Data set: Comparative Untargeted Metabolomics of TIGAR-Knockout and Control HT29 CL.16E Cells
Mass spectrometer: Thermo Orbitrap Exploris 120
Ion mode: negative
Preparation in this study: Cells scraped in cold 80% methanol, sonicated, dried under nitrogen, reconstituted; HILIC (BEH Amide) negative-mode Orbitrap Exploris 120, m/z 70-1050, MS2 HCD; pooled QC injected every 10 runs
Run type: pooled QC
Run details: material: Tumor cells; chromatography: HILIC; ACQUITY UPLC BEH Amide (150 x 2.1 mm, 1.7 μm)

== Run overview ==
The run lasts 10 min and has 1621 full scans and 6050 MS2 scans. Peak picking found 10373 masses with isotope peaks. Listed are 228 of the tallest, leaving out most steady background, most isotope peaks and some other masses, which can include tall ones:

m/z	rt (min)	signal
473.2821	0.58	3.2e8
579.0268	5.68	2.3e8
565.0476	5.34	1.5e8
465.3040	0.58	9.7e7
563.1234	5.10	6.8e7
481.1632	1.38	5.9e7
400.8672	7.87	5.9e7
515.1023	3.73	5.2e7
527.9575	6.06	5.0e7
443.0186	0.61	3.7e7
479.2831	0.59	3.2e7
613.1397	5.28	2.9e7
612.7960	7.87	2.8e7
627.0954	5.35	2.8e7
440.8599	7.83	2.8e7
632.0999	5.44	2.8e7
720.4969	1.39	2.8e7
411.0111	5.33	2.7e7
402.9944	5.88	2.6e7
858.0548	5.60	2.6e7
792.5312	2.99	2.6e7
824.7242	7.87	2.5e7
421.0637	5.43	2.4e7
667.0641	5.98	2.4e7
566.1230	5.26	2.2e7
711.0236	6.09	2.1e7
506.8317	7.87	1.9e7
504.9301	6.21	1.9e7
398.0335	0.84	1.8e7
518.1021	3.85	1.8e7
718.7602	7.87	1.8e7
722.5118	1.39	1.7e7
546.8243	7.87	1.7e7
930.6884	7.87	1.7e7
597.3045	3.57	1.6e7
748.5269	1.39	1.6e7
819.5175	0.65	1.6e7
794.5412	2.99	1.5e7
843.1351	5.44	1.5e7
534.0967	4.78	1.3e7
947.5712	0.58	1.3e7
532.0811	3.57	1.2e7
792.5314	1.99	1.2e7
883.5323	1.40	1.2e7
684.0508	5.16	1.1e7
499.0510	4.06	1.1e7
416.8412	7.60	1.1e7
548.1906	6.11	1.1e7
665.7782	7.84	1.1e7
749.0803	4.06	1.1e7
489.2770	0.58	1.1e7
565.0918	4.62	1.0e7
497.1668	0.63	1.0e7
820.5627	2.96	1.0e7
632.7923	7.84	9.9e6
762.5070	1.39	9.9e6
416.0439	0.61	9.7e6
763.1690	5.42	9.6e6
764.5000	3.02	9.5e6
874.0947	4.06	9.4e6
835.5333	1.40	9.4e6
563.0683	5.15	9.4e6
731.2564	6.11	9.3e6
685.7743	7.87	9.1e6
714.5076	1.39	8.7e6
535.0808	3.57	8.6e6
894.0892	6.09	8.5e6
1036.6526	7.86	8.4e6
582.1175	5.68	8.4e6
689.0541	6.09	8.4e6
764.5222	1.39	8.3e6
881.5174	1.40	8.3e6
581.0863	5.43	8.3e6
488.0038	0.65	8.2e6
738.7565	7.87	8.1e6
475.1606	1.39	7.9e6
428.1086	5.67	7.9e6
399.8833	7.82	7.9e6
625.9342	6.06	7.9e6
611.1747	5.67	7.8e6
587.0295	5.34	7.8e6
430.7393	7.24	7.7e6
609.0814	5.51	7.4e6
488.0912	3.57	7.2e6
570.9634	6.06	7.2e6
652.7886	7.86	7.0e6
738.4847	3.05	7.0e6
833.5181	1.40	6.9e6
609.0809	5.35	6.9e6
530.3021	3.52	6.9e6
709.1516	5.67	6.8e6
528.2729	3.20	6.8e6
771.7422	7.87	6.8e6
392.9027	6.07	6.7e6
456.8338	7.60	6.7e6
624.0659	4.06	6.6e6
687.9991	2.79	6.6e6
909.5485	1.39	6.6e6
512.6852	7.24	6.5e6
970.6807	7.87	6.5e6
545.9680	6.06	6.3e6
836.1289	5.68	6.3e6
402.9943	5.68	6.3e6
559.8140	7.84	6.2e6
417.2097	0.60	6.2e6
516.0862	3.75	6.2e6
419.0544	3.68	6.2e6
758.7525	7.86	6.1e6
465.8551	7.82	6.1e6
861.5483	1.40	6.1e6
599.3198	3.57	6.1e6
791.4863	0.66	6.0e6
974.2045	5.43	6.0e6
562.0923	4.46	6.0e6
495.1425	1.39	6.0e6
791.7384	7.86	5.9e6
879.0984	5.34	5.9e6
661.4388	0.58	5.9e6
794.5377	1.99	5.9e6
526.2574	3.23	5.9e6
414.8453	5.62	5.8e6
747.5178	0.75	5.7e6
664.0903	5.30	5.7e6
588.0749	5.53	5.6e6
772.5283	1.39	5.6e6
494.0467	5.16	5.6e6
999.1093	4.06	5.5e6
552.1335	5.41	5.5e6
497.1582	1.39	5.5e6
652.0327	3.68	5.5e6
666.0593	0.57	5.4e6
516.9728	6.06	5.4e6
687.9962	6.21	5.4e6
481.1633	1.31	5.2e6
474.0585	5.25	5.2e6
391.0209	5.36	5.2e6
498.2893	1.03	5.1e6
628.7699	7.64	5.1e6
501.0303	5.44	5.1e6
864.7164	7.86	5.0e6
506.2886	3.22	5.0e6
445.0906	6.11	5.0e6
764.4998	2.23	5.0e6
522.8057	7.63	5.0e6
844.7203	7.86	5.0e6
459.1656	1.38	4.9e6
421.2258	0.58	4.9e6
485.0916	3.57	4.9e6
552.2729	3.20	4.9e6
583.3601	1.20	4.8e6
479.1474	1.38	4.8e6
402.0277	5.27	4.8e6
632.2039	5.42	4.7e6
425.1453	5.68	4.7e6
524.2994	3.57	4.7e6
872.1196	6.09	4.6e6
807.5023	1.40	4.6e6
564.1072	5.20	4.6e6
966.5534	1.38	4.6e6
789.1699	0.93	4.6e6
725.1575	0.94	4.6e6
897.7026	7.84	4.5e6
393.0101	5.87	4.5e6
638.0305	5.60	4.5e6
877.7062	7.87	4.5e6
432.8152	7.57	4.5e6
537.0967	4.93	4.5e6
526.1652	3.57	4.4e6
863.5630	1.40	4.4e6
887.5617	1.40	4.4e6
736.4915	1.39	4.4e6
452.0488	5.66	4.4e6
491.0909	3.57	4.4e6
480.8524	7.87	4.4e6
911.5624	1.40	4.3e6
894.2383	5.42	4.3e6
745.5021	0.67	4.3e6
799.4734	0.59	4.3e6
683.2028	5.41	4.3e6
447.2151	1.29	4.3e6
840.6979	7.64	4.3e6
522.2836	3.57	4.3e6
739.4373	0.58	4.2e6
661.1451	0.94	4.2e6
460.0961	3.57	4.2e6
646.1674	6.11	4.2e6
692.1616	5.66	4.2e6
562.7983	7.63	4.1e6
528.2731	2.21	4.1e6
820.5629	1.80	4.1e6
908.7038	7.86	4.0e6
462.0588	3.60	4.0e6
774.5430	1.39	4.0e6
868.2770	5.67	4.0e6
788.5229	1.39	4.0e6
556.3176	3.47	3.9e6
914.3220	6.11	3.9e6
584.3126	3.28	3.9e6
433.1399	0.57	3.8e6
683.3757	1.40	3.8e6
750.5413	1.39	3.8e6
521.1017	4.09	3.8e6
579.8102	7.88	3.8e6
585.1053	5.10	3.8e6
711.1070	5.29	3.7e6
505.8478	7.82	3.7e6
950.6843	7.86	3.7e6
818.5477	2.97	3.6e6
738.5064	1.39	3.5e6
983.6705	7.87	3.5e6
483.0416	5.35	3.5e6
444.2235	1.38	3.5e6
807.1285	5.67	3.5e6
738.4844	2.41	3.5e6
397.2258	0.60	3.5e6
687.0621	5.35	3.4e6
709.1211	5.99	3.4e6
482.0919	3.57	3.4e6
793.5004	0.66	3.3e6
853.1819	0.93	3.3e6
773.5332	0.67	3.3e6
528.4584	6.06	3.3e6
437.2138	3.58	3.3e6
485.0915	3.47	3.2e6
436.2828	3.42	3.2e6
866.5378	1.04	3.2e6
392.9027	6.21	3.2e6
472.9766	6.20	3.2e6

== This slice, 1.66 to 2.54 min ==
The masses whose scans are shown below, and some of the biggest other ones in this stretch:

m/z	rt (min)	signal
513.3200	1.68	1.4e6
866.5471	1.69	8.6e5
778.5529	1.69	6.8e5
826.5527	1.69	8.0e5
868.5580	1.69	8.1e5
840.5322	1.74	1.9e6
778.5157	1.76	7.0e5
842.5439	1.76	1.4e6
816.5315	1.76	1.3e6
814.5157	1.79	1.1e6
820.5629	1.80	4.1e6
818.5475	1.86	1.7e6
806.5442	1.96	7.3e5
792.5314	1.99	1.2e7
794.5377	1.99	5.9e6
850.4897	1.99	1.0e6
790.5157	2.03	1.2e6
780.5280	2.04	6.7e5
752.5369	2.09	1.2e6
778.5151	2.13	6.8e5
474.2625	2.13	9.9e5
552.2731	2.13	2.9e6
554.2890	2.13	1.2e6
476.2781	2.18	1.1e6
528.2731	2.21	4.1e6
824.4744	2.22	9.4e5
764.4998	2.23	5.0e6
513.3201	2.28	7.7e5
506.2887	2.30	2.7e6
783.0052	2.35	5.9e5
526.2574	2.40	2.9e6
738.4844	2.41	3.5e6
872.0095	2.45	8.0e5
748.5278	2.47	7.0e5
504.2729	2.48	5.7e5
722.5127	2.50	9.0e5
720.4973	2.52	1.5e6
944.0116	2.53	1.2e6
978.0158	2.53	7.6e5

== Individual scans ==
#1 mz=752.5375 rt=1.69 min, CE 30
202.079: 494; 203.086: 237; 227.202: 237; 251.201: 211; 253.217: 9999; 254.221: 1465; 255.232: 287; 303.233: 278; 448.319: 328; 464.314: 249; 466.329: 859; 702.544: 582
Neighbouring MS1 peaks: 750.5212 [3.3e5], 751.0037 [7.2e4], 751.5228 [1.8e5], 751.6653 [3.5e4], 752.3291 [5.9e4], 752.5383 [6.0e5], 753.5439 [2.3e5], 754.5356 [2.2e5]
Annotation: Ion formula probably C40H80ClNO7P-.

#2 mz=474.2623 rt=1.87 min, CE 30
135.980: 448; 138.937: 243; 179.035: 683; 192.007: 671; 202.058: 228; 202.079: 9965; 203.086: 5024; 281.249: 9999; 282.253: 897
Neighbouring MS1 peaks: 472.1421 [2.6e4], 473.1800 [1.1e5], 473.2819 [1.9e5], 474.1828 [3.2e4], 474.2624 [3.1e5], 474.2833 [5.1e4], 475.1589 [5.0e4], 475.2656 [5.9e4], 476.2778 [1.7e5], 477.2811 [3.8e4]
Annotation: Level 4: C23H42NO7P | [M-H]-.

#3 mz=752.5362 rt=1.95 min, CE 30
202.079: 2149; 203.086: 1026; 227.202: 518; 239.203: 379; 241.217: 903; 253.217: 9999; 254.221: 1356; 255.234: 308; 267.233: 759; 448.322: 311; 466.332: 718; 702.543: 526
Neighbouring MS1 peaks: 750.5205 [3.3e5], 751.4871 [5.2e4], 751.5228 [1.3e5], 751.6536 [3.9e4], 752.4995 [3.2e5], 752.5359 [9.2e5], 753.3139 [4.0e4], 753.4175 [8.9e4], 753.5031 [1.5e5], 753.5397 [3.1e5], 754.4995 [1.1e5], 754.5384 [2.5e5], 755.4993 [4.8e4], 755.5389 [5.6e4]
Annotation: Fragments: 267.233 C17H31O2-, 253.217 C16H29O2-, 241.217 C15H29O2-. Ion formula probably C40H80ClNO7P-.

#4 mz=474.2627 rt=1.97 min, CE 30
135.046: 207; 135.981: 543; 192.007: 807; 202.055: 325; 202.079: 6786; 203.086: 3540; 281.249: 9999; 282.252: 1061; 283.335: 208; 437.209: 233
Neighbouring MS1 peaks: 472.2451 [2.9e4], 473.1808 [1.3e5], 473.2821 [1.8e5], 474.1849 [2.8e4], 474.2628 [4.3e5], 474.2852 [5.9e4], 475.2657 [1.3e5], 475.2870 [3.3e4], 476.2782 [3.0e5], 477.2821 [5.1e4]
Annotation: Level 4: C23H42NO7P | [M-H]-.

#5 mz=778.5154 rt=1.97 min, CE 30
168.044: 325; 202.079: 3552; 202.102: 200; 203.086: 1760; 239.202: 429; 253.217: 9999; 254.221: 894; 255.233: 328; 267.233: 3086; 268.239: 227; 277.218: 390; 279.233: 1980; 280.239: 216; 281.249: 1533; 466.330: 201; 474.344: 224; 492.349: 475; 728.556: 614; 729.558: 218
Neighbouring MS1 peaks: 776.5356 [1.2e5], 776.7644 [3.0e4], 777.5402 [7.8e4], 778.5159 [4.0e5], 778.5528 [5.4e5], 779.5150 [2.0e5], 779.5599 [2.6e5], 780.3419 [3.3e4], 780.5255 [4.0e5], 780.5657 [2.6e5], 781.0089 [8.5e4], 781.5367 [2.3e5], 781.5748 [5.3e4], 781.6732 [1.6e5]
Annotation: Ion formula probably C41H78ClNO8P-.

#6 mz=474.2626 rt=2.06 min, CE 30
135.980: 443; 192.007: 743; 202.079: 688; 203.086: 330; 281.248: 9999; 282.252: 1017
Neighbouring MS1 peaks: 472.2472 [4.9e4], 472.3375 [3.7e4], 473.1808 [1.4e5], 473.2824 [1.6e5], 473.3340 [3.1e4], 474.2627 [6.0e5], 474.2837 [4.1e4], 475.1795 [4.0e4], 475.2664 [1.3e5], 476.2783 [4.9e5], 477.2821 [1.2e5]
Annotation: Formula C23H42NO7P ([M-H]-), rings plus double bonds: 4. No structure assigned.

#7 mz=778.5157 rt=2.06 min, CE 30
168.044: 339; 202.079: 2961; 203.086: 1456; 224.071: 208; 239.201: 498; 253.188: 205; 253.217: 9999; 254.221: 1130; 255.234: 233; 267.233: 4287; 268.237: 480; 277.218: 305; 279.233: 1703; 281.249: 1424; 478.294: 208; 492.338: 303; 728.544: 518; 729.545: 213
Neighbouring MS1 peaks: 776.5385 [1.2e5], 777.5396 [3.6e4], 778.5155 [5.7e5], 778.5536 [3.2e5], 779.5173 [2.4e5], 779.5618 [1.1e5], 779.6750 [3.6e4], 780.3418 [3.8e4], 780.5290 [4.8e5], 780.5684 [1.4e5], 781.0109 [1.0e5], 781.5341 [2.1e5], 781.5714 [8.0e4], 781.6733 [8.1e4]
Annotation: Ion formula probably C41H78ClNO8P-.

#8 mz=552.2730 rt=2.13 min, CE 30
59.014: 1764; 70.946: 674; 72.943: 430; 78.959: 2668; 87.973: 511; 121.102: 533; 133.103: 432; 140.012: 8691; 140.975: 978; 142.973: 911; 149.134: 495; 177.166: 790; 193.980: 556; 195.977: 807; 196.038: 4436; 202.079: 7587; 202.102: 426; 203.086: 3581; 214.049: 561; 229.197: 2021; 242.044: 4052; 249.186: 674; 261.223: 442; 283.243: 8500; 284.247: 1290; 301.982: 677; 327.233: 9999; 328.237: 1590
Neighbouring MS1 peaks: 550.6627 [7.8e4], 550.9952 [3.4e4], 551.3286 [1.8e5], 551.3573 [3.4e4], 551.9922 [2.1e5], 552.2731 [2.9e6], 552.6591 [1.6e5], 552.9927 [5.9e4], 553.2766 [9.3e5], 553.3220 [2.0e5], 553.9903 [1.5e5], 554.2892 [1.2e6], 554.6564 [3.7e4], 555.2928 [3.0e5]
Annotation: Formula: undetermined. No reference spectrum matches.

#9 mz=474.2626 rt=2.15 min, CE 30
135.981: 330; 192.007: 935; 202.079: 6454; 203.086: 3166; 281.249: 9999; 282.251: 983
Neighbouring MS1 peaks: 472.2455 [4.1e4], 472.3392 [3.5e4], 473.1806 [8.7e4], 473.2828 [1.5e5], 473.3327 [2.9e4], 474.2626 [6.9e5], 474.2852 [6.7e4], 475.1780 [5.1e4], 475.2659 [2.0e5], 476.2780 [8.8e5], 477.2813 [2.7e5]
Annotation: Best formula C23H42NO7P as [M-H]-; not identified further.

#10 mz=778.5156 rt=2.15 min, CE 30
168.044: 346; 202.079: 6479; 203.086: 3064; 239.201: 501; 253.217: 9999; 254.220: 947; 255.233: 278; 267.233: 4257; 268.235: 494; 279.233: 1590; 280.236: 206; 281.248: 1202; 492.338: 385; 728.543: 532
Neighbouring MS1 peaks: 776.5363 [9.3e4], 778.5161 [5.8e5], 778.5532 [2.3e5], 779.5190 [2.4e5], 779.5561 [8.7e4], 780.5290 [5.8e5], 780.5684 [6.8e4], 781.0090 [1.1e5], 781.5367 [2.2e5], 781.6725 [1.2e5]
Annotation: Ion formula probably C41H78ClNO8P-.

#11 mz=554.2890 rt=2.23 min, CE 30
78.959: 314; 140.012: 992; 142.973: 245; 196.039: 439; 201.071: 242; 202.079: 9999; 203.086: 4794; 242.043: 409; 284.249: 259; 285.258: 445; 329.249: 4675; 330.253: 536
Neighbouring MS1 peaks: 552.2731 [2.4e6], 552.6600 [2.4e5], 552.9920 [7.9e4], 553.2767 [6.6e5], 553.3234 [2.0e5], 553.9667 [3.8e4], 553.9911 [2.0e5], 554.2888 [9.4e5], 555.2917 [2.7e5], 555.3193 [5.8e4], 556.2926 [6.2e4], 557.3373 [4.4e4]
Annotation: Ion formula probably C28H45NO8P-.

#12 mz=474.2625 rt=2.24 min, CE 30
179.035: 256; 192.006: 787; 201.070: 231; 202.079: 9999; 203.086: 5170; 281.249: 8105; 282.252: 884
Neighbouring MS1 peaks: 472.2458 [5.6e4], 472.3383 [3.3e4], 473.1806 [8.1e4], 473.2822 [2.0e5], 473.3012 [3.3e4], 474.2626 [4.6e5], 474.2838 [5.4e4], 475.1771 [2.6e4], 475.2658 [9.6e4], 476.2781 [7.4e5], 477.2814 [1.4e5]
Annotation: Best formula C23H42NO7P as [M-H]-; not identified further.

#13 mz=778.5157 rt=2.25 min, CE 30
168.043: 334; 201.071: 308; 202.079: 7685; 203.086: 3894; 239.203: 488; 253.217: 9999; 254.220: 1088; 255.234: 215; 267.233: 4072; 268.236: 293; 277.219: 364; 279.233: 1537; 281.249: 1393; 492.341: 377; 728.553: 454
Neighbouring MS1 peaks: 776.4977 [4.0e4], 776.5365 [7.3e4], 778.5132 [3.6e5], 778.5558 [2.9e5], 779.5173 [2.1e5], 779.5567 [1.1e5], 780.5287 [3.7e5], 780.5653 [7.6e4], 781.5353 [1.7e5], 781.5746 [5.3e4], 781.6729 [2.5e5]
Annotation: Fragment formulas: 279.233 C18H31O2-, 267.233 C17H31O2-, 253.217 C16H29O2-. Ion formula probably C41H78ClNO8P-.

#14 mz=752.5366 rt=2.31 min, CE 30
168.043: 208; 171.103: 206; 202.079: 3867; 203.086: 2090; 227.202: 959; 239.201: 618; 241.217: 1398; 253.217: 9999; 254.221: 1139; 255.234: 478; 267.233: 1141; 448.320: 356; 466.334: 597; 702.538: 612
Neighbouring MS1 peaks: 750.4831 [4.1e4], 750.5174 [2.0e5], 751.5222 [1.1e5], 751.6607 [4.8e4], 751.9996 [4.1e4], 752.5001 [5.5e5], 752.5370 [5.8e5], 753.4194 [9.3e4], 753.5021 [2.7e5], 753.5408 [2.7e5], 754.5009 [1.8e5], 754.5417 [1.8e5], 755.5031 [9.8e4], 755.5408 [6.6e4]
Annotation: Assigned ions: 267.233 C17H31O2-, 253.217 C16H29O2-, 241.217 C15H29O2-. Ion formula probably C40H80ClNO7P-. The spectrum may be mixed.

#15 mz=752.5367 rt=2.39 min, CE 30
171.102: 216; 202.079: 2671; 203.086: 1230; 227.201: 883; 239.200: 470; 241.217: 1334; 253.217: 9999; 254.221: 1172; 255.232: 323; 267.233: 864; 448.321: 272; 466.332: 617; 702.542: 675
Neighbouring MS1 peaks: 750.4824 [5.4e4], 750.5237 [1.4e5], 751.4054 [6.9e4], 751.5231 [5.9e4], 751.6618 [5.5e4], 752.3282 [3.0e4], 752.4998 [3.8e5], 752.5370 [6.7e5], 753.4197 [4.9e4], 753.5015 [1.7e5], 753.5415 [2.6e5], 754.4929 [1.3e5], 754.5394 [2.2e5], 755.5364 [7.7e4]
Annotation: Assigned product ions: 267.233 C17H31O2-, 253.217 C16H29O2-, 241.217 C15H29O2-, 227.201 C14H27O2-. Ion formula probably C40H80ClNO7P-.

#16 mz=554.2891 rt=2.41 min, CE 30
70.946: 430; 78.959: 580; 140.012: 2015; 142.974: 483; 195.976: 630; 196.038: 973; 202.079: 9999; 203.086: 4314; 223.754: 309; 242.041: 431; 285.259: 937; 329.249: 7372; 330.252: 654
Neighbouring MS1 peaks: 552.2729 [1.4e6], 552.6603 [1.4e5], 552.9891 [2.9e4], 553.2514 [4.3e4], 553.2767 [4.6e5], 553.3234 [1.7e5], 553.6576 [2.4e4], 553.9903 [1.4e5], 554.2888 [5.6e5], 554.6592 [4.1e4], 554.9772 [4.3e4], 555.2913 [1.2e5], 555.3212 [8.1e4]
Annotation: Ion formula probably C28H45NO8P-.

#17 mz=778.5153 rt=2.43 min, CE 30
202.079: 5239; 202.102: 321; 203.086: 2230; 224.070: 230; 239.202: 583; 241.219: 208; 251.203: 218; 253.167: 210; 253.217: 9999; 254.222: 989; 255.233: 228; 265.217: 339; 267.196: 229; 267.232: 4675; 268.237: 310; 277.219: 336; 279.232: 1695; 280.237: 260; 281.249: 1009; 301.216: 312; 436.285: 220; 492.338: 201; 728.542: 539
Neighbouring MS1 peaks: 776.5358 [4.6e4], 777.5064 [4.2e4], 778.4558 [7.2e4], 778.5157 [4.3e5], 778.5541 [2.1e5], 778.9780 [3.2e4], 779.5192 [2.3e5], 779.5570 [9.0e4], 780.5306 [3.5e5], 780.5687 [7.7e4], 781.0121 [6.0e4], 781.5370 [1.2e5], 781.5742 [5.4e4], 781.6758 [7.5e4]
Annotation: Ion formula probably C41H78ClNO8P-.

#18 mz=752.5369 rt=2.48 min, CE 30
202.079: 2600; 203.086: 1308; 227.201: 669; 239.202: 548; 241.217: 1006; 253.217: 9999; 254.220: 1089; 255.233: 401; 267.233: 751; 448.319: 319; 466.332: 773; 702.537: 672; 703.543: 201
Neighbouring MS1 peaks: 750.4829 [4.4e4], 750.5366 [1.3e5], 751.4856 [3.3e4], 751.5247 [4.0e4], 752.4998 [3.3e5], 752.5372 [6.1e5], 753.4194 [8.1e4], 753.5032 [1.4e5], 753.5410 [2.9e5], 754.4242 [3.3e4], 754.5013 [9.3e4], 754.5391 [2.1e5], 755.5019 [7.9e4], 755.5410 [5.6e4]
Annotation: Fragments: 267.233 C17H31O2-, 253.217 C16H29O2-, 241.217 C15H29O2-. Ion formula probably C40H80ClNO7P-.

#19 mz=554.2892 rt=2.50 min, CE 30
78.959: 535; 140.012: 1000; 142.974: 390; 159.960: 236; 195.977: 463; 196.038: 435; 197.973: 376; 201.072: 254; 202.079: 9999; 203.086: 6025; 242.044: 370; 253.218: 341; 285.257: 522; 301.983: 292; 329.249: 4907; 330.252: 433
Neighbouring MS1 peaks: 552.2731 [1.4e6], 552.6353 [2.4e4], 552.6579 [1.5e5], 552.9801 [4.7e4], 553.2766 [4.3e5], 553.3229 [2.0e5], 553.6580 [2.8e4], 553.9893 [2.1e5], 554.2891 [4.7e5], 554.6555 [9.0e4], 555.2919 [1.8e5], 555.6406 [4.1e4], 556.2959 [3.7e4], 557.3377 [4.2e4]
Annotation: Peaks explained: 329.249 C22H33O2-, 196.038 C5H11NO5P-, 140.012 C2H7NO4P-, 78.959 O3P-. Ion formula probably C28H45NO8P-.

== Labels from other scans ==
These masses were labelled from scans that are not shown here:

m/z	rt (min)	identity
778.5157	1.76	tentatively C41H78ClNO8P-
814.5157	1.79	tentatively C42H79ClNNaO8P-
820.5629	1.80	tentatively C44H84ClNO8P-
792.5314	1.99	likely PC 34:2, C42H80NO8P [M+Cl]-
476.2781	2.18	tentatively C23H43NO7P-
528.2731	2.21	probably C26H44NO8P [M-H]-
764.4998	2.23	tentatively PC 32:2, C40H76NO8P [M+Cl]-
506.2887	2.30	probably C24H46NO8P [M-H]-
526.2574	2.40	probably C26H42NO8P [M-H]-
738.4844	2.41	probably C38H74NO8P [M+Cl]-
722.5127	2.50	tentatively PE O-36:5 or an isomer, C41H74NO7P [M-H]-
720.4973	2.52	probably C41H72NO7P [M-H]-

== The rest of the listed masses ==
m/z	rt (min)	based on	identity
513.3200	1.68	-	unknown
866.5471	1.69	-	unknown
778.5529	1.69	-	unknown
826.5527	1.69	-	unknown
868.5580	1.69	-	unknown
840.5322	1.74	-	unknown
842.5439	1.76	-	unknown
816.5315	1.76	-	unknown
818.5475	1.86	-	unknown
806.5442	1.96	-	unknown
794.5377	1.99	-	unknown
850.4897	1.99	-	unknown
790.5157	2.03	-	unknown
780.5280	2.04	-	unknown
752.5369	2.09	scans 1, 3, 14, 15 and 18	tentatively C40H80ClNO7P-
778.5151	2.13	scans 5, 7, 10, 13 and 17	tentatively C41H78ClNO8P-
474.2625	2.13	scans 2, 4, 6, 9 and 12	probably C23H42NO7P [M-H]-
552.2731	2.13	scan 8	unknown
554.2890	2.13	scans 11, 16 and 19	tentatively C28H45NO8P-
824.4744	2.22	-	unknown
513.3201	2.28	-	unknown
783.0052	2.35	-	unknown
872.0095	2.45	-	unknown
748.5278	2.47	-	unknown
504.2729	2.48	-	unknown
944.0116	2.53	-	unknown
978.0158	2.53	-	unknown